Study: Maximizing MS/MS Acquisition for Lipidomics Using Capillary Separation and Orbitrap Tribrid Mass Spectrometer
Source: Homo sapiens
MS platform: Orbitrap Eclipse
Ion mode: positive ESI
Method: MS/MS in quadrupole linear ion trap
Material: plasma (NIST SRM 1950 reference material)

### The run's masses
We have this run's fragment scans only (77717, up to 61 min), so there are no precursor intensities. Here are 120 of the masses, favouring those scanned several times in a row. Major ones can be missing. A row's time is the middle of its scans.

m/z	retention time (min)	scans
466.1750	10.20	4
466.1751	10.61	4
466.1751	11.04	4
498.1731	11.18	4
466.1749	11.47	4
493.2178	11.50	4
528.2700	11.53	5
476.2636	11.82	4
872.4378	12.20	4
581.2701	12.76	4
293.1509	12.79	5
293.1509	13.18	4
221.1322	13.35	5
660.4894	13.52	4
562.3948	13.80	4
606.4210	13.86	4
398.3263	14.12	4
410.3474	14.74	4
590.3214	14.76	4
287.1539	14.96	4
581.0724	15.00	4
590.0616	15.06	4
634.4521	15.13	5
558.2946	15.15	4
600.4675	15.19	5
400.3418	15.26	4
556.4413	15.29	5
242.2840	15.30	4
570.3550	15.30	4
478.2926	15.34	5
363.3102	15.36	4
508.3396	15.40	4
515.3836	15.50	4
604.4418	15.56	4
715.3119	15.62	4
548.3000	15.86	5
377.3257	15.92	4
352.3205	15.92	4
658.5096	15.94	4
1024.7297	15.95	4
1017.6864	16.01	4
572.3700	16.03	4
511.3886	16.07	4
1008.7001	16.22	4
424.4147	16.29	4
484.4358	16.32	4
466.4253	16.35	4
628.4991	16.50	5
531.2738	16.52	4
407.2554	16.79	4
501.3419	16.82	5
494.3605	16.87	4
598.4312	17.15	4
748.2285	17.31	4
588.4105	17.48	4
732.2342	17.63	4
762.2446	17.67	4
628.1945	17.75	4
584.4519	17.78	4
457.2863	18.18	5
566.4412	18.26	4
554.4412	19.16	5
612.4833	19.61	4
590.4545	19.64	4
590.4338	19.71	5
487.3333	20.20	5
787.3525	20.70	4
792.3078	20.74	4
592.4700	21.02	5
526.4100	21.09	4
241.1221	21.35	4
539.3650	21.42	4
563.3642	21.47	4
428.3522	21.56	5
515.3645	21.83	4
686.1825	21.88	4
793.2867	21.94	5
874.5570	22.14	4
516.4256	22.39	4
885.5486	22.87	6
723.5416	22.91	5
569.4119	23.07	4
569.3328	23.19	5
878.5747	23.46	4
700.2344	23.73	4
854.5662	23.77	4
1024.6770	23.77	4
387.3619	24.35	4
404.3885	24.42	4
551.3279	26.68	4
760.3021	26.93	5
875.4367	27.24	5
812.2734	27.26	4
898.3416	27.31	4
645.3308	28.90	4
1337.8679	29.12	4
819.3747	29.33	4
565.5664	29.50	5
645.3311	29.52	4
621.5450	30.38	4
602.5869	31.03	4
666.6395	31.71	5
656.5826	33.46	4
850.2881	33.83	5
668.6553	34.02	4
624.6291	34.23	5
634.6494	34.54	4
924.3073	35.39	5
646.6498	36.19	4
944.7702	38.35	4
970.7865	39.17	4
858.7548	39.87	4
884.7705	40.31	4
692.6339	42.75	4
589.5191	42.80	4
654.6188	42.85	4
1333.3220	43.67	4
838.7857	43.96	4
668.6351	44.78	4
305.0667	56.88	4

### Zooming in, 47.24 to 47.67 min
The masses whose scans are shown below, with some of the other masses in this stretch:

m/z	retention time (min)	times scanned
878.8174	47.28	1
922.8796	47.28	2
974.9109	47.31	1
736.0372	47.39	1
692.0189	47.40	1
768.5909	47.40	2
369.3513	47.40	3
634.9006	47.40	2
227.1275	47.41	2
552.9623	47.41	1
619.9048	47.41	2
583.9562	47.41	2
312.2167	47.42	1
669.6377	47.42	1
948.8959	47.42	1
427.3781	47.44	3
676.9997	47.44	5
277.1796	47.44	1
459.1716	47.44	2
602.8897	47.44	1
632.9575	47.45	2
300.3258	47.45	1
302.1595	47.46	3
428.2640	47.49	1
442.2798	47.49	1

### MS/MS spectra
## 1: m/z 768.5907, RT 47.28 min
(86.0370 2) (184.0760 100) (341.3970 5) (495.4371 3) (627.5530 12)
Composition C44H83NO7P+; not identified further. Class: Glycerophospholipids.
Fragment ions:
  184.0760 C12H10NO+

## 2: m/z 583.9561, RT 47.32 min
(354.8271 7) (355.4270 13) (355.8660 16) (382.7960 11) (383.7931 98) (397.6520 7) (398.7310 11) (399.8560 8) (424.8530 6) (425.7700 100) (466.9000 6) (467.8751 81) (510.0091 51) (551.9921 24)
Reads as inorganic or metal-containing ion.

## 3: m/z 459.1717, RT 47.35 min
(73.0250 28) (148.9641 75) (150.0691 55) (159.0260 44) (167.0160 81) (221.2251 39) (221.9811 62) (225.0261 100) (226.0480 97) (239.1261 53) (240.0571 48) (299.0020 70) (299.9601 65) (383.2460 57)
No confident match or formula.

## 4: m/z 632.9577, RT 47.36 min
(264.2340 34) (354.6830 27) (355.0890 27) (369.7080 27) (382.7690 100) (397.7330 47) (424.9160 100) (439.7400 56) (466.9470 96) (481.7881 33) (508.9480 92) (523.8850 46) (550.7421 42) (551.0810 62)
Reads as inorganic or metal-containing ion.

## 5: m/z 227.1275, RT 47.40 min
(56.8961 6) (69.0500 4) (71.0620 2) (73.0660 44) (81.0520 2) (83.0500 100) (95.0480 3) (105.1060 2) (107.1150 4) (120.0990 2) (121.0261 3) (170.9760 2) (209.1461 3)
Ion formula probably C12H19O4+. This scan alone may not settle the call.

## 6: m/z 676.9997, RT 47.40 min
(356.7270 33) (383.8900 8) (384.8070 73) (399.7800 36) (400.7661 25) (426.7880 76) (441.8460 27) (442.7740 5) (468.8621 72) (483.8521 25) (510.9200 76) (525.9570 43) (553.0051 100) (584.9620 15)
Reads as inorganic or metal-containing ion.

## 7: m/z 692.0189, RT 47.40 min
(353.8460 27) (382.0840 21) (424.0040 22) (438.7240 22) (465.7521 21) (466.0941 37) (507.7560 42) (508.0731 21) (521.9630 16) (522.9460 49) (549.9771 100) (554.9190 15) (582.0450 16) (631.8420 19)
Reads as inorganic or metal-containing ion.

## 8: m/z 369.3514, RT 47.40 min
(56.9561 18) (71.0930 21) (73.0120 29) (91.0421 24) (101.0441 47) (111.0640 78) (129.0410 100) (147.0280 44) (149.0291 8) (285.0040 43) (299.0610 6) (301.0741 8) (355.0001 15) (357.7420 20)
Ion formula probably C27H45+. Possibly formed in the source. Some main peaks are unassigned, so the spectrum may be mixed.

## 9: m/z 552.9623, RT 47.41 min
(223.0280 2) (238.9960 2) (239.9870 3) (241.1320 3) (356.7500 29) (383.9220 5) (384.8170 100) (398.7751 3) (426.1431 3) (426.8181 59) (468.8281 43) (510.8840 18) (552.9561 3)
Reads as inorganic or metal-containing ion.

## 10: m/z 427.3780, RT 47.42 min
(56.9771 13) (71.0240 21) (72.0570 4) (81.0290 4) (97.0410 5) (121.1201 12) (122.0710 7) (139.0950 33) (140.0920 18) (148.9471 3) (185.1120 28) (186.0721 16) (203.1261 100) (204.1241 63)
Composition C26H51O4+; not identified further. This scan alone may not settle the call. Some main peaks are unassigned, so the spectrum may be mixed.

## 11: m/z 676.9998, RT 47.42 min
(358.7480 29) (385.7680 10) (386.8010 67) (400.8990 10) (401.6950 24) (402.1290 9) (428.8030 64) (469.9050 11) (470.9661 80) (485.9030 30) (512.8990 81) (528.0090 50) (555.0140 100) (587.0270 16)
Reads as inorganic or metal-containing ion.

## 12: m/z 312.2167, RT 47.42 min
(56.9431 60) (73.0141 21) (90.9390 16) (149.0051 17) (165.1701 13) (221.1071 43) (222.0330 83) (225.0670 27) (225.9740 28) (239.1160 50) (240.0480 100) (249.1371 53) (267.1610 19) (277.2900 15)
Ion formula probably C17H30NO4+. Some main peaks are unassigned, so the spectrum may be mixed.

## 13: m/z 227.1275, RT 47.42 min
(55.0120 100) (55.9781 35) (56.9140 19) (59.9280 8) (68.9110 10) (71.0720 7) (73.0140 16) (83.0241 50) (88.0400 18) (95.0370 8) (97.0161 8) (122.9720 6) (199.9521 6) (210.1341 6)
Composition C12H19O4+; not identified further. This scan alone may not settle the call. Some main peaks are unassigned, so the spectrum may be mixed.

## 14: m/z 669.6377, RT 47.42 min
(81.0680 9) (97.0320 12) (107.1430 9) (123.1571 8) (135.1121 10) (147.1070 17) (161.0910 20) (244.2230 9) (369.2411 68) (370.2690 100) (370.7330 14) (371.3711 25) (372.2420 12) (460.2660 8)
No annotation.

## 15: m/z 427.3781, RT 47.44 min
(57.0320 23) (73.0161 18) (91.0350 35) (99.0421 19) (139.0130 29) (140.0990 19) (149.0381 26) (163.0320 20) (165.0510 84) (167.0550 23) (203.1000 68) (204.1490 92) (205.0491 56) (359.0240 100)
Composition C26H51O4+; not identified further. This scan alone may not settle the call. Some main peaks are unassigned, so the spectrum may be mixed.

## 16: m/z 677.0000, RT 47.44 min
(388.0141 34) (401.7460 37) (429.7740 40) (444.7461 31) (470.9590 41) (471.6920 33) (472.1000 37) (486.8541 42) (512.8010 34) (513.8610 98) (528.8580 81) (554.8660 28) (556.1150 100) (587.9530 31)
Reads as inorganic or metal-containing ion.

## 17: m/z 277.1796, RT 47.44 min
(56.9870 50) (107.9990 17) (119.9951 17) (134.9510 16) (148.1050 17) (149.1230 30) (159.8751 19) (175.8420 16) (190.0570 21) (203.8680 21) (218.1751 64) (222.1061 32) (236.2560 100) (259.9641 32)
Ion formula probably C17H25O3+. This scan alone may not settle the call. Some main peaks are unassigned, so the spectrum may be mixed.

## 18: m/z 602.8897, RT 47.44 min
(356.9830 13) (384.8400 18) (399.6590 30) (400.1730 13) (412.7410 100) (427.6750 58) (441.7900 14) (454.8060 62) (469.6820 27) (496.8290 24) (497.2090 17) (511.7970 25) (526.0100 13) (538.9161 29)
Reads as inorganic or metal-containing ion.

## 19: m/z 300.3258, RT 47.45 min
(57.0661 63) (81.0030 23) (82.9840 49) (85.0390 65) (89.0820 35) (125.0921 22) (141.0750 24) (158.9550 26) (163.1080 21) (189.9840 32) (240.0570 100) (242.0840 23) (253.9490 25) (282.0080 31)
Not annotated.

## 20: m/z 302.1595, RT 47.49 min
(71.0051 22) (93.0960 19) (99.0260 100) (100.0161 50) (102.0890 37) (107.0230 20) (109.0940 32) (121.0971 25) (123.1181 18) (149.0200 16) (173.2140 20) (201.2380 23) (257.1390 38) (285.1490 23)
Composition C14H24NO6+; not identified further. This scan alone may not settle the call. Some main peaks are unassigned, so the spectrum may be mixed.

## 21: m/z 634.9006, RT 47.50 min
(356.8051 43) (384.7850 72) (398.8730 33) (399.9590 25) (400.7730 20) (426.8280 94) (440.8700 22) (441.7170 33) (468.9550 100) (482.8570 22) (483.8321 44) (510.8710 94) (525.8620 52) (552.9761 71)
Reads as inorganic or metal-containing ion.

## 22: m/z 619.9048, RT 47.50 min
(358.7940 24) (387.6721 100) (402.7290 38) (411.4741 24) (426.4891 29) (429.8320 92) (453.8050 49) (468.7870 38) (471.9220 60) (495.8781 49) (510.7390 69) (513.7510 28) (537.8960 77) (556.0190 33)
Reads as inorganic or metal-containing ion.

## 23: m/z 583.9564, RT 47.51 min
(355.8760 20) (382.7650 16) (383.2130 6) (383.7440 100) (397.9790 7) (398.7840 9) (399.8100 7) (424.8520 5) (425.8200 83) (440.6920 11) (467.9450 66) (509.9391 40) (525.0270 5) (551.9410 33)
Reads as inorganic or metal-containing ion.

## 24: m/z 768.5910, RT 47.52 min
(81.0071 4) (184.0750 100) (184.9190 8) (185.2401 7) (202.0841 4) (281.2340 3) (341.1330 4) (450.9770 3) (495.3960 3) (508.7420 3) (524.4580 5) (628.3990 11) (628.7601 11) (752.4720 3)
Likely the lipid PC O-36:4 (C44H82NO7P, [M+H]+).
Fragment ions:
  184.0750 C12H10NO+

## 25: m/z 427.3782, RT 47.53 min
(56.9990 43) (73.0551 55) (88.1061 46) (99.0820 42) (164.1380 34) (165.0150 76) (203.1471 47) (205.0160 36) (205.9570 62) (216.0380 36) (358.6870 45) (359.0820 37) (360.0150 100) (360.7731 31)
Composition C26H51O4+; not identified further. This scan alone may not settle the call. Some main peaks are unassigned, so the spectrum may be mixed.

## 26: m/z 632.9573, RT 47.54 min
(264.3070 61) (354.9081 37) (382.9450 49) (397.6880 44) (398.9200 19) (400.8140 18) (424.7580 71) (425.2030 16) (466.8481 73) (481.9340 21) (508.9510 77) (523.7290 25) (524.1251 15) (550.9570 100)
Reads as inorganic or metal-containing ion.

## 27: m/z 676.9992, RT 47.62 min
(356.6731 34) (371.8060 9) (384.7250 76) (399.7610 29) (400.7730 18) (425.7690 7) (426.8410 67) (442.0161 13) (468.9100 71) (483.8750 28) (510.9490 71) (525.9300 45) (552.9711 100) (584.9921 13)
Reads as inorganic or metal-containing ion.

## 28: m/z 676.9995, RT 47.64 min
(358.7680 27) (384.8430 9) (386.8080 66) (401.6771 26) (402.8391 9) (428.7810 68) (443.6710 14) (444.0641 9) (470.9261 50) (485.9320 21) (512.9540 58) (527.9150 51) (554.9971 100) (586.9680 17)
Reads as inorganic or metal-containing ion.

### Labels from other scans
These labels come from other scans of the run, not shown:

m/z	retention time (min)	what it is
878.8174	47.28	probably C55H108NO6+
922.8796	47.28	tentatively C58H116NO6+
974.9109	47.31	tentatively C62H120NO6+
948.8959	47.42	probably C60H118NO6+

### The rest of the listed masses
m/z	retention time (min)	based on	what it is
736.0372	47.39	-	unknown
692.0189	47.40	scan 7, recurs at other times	probably an inorganic or metal-containing ion (perhaps background, or a peak's tail)
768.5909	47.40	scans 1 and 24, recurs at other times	likely PC O-36:4, C44H82NO7P [M+H]+ (perhaps background, or a peak's tail)
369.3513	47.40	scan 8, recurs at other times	tentatively C27H45+ (the spectrum may be mixed) (perhaps background, or a peak's tail)
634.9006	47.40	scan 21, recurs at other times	probably an inorganic or metal-containing ion (perhaps background, or a peak's tail)
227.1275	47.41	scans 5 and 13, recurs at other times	tentatively C12H19O4+ (perhaps background, or a peak's tail)
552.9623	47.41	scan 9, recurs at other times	probably an inorganic or metal-containing ion (perhaps background, or a peak's tail)
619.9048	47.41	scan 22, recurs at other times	probably an inorganic or metal-containing ion (perhaps background, or a peak's tail)
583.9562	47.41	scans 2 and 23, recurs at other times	probably an inorganic or metal-containing ion (perhaps background, or a peak's tail)
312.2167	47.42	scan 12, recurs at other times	tentatively C17H30NO4+ (the spectrum may be mixed) (perhaps background, or a peak's tail)
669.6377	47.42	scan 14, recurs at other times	unknown (perhaps background, or a peak's tail)
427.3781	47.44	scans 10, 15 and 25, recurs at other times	probably C26H51O4+ (the spectrum may be mixed) (perhaps background, or a peak's tail)
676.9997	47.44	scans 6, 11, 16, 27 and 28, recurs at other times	probably an inorganic or metal-containing ion (perhaps background, or a peak's tail)
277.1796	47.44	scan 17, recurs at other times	tentatively C17H25O3+ (the spectrum may be mixed) (perhaps background, or a peak's tail)
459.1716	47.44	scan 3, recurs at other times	unknown (perhaps background, or a peak's tail)
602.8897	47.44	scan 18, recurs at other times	probably an inorganic or metal-containing ion (perhaps background, or a peak's tail)
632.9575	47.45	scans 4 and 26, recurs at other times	probably an inorganic or metal-containing ion (perhaps background, or a peak's tail)
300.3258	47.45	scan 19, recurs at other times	unknown (perhaps background, or a peak's tail)
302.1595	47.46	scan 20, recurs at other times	probably C14H24NO6+ (the spectrum may be mixed) (perhaps background, or a peak's tail)
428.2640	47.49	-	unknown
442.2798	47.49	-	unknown